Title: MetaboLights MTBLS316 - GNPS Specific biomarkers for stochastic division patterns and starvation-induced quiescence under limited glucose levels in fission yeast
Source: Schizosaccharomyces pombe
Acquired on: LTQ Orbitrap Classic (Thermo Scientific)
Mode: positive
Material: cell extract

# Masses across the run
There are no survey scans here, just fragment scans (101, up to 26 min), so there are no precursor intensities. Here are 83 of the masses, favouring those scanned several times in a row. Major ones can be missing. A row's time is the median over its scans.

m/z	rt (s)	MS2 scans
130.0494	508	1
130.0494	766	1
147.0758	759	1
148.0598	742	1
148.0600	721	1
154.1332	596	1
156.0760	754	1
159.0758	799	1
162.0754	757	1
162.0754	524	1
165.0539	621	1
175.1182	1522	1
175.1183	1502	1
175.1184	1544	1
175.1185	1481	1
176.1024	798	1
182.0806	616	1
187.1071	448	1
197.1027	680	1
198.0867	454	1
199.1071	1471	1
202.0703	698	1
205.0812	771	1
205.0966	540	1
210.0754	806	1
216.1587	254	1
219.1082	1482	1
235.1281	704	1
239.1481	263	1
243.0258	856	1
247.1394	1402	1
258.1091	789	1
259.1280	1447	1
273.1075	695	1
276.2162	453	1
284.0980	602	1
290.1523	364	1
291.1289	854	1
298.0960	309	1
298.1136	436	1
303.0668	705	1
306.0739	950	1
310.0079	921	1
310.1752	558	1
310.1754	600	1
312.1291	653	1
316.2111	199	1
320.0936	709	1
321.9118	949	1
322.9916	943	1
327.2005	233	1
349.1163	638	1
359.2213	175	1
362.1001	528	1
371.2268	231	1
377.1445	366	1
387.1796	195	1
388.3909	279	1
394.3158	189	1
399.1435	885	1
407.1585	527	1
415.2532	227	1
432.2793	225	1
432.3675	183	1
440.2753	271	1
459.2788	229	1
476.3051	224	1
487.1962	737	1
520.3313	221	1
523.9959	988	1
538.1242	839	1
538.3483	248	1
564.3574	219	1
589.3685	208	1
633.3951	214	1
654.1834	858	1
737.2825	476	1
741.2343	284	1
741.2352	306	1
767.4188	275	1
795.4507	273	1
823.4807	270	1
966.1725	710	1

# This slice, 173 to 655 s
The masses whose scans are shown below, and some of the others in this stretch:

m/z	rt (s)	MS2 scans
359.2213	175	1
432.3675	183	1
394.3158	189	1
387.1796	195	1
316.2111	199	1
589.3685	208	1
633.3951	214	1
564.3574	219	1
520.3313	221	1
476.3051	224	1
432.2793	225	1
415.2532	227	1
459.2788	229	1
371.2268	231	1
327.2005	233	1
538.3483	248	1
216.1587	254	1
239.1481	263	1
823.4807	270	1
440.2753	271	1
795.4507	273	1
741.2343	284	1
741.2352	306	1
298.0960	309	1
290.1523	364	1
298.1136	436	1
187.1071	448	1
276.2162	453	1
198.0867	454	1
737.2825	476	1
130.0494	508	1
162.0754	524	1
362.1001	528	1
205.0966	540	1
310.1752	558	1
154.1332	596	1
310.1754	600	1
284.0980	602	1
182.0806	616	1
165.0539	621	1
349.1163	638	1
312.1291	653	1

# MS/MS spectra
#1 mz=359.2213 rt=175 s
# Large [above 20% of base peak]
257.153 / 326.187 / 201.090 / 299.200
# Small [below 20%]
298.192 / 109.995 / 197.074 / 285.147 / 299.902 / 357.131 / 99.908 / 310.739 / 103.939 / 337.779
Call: Ion C22H31O4+, likely [M+H]+ of C22H30O4; structure open.
Annotated peaks: m/z 201.090 C13H13O2+; m/z 257.153 C17H21O2+; m/z 285.147 C18H21O3+ (loss of C4H10O); m/z 298.192 C20H26O2+•; m/z 299.200 C20H27O2+ (loss of C2H4O2); m/z 326.187 C21H26O3+•
Possible structures for C22H30O4 [M+H]+ (probability): CCCC(CC(=O)O)c1c2c(cc3c1OC(C)C(C)C3)C=CC(C)(C)O2 (in silico) 5%; CC(=O)OC1CC(C)(C)C2CC(=O)c3cc(C(C)C)c(O)cc3C2(C)C1 5%; COC(=O)C1(C)CCCC2(C)c3ccc(C(C)C)c(OC)c3C(=O)CC12 5%; none of these 85%

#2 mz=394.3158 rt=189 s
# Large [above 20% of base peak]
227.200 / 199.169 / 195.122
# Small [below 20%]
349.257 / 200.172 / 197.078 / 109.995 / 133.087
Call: Losses from the precursor: C2H7N to 349.257. Tentative formulas, best first: C20H44NO6+, score 0.14.

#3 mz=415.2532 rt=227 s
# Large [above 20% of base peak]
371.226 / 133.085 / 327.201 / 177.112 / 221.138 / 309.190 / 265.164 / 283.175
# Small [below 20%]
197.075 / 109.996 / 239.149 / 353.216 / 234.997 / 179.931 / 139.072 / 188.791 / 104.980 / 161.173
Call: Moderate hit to Nonaethylene glycol, OCCOCCOCCOCCOCCOCCOCCOCCOCCO; C18H38O10 as [M+H]+. The formula is firmer than the structure.
Annotated peaks: m/z 133.085 C6H13O3+; m/z 177.112 C8H17O4+; m/z 221.138 C10H21O5+; m/z 239.149 C10H23O6+; m/z 265.164 C12H25O6+; m/z 283.175 C12H27O7+; m/z 309.190 C14H29O7+; m/z 327.201 C14H31O8+ (loss of C4H8O2); m/z 353.216 C16H33O8+ (loss of C2H6O2); m/z 371.226 C16H35O9+ (loss of C2H4O)

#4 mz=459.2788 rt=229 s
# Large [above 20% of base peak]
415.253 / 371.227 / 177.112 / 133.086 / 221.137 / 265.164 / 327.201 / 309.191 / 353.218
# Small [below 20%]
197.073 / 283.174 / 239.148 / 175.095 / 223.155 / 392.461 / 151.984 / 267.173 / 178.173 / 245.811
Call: Formula C20H42O11, ion [M+H]+. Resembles decaethylene glycol (OCCOCCOCCOCCOCCOCCOCCOCCOCCOCCO) but not peak for peak; possibly an isomer. Compound class: Organooxygen compounds.
Annotated peaks: m/z 133.086 C6H13O3+; m/z 175.095 C8H15O4+; m/z 177.112 C8H17O4+; m/z 221.137 C10H21O5+; m/z 239.148 C10H23O6+; m/z 265.164 C12H25O6+; m/z 283.174 C12H27O7+; m/z 309.191 C14H29O7+; m/z 327.201 C14H31O8+; m/z 353.218 C16H33O8+; m/z 371.227 C16H35O9+ (loss of C4H8O2); m/z 415.253 C18H39O10+ (loss of C2H4O)

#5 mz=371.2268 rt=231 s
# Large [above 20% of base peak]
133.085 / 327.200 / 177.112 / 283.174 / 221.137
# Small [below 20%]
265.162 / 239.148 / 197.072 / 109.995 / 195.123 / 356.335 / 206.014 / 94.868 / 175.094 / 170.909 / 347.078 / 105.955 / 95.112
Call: Ion formula C16H35O9+; adduct and structure open. Class: Organooxygen compounds.
Annotated peaks: m/z 133.085 C6H13O3+; m/z 177.112 C8H17O4+; m/z 195.123 C8H19O5+; m/z 221.137 C10H21O5+; m/z 239.148 C10H23O6+; m/z 265.162 C12H25O6+; m/z 283.174 C12H27O7+ (loss of C4H8O2); m/z 327.200 C14H31O8+ (loss of C2H4O)

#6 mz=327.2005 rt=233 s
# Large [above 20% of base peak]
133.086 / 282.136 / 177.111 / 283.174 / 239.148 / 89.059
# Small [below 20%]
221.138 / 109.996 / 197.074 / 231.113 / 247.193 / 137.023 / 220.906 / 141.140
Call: [M+H]+ of C14H30O8: heptaethylene glycol, OCCOCCOCCOCCOCCOCCOCCO. Class: Organooxygen compounds.
Annotated peaks: m/z 89.059 C4H9O2+ (*CCOCCO); m/z 133.086 C6H13O3+ (*CCOCCOCCO); m/z 137.023 C7H5O3+; m/z 177.111 C8H17O4+ (*CCOCCOCCOCCO); m/z 221.138 C10H21O5+ (*CCOCCOCCOCCOCCO); m/z 239.148 C10H23O6+ (*OCCOCCOCCOCCOCCO); m/z 283.174 C12H27O7+ (loss of C2H4O)
Possible structures for C14H30O8 [M+H]+ (probability): heptaethylene glycol, OCCOCCOCCOCCOCCOCCOCCO 93%; none of these 7%

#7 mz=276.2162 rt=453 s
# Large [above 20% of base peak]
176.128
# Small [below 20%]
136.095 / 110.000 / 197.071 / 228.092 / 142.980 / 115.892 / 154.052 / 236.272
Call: Ion formula probably C14H30NO4+.
Annotated peaks: m/z 136.095 C5H14NO3+; m/z 176.128 C8H18NO3+
Possible structures for C14H29NO4 [M+H]+ (probability): CC1(C)CC(O)CC(C)(C)N1CC(O)COCCO (in silico) 14%; none of these 86%

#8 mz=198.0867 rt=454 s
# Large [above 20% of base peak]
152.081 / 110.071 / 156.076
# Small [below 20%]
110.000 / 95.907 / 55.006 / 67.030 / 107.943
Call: [M+H]+ of C8H11N3O3: N-Acetylhistidine, CC(=O)NC(Cc1cnc[nH]1)C(=O)O. Class: Carboxylic acids and derivatives.
Annotated peaks: m/z 110.071 C5H8N3+ histidine immonium; m/z 152.081 C7H10N3O+ (loss of CH2O2); m/z 156.076 C6H10N3O2+ (loss of C2H2O)
Possible structures for C8H11N3O3 [M+H]+ (probability): N-Acetylhistidine, CC(=O)NC(Cc1cnc[nH]1)C(=O)O 91%; none of these 9%

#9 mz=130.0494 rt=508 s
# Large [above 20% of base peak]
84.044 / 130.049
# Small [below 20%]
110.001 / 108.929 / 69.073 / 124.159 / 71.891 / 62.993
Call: Ion formula C5H8NO3+; adduct and structure open.
Annotated peaks: m/z 84.044 C4H6NO+ (loss of CH2O2); m/z 130.049 C5H8NO3+ precursor

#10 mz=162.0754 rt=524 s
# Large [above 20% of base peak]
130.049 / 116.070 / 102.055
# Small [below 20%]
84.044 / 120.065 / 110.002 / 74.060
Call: Ion C6H12NO4+, likely [M+H]+ of C6H11NO4; structure open. Class: Carboxylic acids and derivatives.
Annotated peaks: m/z 84.044 C4H6NO+ (loss of C2H6O3); m/z 102.055 C4H8NO2+ (loss of C2H4O2); m/z 116.070 C5H10NO2+ (loss of CH2O2); m/z 120.065 C4H10NO3+ (loss of C2H2O); m/z 130.049 C5H8NO3+ (loss of CH4O)
Possible structures for C6H11NO4 [M+H]+ (probability): Glutamic acid gamma methyl ester, COC(=O)CCC(N)C(=O)O 32%; none of these 68%

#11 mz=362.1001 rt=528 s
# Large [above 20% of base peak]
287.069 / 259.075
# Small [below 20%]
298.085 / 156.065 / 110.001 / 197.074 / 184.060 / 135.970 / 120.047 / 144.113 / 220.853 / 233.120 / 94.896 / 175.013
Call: Losses from the precursor: CH2O2 + H2O to 298.085, C2H5NO2 to 287.069. Fragments with one fitting formula: 156.065 C7H10NO3+. Tentative formulas, best first: C13H20N3O7S+, score 0.26.

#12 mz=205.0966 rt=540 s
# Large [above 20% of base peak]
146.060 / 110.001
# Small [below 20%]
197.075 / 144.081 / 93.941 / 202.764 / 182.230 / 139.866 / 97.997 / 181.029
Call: Ion C11H13N2O2+, likely [M+H]+ of C11H12N2O2; structure open.
Annotated peaks: m/z 144.081 C10H10N+ (loss of CH3NO2); m/z 146.060 C9H8NO+ (loss of C2H5NO)
Possible structures for C11H12N2O2 [M+H]+ (probability): Tryptophan, NC(Cc1c[nH]c2ccccc12)C(=O)O 31%; none of these 69%

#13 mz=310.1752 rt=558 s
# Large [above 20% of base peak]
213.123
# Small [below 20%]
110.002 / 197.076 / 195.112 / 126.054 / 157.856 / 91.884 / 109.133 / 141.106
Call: Tentative formulas, best first: C15H24N3O4+, score 0.11.

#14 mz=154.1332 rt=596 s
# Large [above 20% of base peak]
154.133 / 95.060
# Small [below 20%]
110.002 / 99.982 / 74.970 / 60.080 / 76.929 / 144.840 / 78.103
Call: Ion C8H16N3+, likely [M+H]+ of C8H15N3; structure open.

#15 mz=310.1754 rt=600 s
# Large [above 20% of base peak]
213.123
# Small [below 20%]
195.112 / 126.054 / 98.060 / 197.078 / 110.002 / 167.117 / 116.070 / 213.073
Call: Tentatively Pro-Pro-Pro, O=C(O)C1CCCN1C(=O)C1CCCN1C(=O)C1CCCN1 or a related isomer (C15H23N3O4, [M+H]+).
Annotated peaks: m/z 98.060 C5H8NO+; m/z 126.054 C6H8NO2+; m/z 195.112 C10H15N2O2+; m/z 213.123 C10H17N2O3+ (loss of C5H7NO)

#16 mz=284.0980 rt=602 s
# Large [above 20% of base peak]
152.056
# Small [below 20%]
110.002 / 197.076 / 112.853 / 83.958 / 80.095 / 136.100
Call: Ion C10H14N5O5+, likely [M+H]+ of C10H13N5O5; structure open.
Annotated peaks: m/z 152.056 C5H6N5O+
Possible structures for C10H13N5O5 [M+H]+ (probability): Guanosine, Nc1nc2c(ncn2C2OC(CO)C(O)C2O)c(=O)[nH]1 30%; Crotonoside, Nc1nc(O)nc2c1ncn2C1OC(CO)C(O)C1O 3%; none of these 67%

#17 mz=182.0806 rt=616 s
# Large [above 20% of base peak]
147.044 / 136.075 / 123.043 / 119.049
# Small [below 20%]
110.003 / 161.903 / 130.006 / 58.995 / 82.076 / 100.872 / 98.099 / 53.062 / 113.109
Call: [M+H]+ of C9H11NO3: Tyrosine, NC(Cc1ccc(O)cc1)C(=O)O.
Annotated peaks: m/z 119.049 C8H7O+ (loss of CH5NO2); m/z 123.043 C7H7O2+ (loss of C2H5NO); m/z 136.075 C8H10NO+ tyrosine immonium; m/z 147.044 C9H7O2+ (loss of H2O + NH3)
Possible structures for C9H11NO3 [M+H]+ (probability): Tyrosine, NC(Cc1ccc(O)cc1)C(=O)O 92%; none of these 8%

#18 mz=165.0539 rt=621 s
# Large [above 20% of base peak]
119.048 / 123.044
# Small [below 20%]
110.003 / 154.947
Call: Ion formula C9H9O3+; adduct and structure open.
Annotated peaks: m/z 119.048 C8H7O+ (loss of CH2O2); m/z 123.044 C7H7O2+ (loss of C2H2O)

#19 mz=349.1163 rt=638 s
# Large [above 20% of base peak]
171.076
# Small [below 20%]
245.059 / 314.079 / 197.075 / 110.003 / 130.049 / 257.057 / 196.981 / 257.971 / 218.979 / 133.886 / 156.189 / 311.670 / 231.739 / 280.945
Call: Ion formula probably C12H21N4O6S+.
Annotated peaks: m/z 130.049 C5H8NO3+; m/z 171.076 C7H11N2O3+; m/z 245.059 C9H13N2O4S+; m/z 257.057 C10H13N2O4S+ (loss of C2H8N2O2); m/z 314.079 C12H16N3O5S+ (loss of H2O + NH3)

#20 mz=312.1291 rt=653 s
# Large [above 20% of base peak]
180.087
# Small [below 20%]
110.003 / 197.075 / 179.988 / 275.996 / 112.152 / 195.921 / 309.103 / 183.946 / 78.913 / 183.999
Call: Ion formula probably C12H18N5O5+.
Annotated peaks: m/z 180.087 C7H10N5O+
Possible structures for C12H17N5O5 [M+H]+ (probability): N2,N2-Dimethylguanosine, CN(C)c1nc2c(ncn2C2OC(CO)C(O)C2O)c(=O)[nH]1 49%; none of these 51%

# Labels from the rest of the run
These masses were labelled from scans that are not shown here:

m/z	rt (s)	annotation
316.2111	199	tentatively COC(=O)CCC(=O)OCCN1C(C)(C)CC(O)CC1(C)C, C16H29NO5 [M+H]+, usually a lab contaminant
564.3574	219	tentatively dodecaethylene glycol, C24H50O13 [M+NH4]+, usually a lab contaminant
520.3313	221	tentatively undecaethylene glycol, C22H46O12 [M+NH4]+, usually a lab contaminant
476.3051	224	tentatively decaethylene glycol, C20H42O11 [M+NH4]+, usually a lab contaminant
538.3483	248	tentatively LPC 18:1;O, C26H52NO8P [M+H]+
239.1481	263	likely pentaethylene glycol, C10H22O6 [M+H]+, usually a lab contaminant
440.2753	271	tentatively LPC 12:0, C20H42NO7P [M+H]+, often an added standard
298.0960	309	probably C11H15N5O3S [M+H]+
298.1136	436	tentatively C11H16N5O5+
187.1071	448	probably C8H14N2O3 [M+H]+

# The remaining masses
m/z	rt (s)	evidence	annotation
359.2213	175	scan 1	probably C22H30O4 [M+H]+
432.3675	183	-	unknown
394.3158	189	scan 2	unknown
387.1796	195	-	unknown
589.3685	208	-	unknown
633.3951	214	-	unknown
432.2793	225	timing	probably [M+NH4]+ of the molecule that gives 415.2532 (tentatively Nonaethylene glycol or an isomer), usually a lab contaminant
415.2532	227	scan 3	tentatively Nonaethylene glycol or an isomer, C18H38O10 [M+H]+, usually a lab contaminant
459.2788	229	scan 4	tentatively decaethylene glycol or an isomer, C20H42O11 [M+H]+, usually a lab contaminant
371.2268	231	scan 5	C16H35O9+
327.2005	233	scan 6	heptaethylene glycol, C14H30O8 [M+H]+, usually a lab contaminant
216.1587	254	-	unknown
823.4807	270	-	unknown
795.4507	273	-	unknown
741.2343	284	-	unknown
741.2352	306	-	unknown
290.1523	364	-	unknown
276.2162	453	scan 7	tentatively C14H30NO4+
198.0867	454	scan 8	N-Acetylhistidine, C8H11N3O3 [M+H]+
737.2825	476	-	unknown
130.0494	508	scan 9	C5H8NO3+
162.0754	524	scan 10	probably C6H11NO4 [M+H]+
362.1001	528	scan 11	unknown
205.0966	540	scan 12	probably C11H12N2O2 [M+H]+
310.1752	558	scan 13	unknown
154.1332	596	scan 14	probably C8H15N3 [M+H]+
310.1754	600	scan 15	tentatively Pro-Pro-Pro or an isomer, C15H23N3O4 [M+H]+
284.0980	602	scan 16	probably C10H13N5O5 [M+H]+
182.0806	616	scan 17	Tyrosine, C9H11NO3 [M+H]+
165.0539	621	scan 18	C9H9O3+
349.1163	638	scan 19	tentatively C12H21N4O6S+
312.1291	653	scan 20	tentatively C12H18N5O5+

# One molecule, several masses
- At 227 s, 2 masses probably come from one molecule, tentatively Nonaethylene glycol or an isomer (C18H38O10), usually a lab contaminant: 415.2532 [M+H]+ and 432.2793 [M+NH4]+.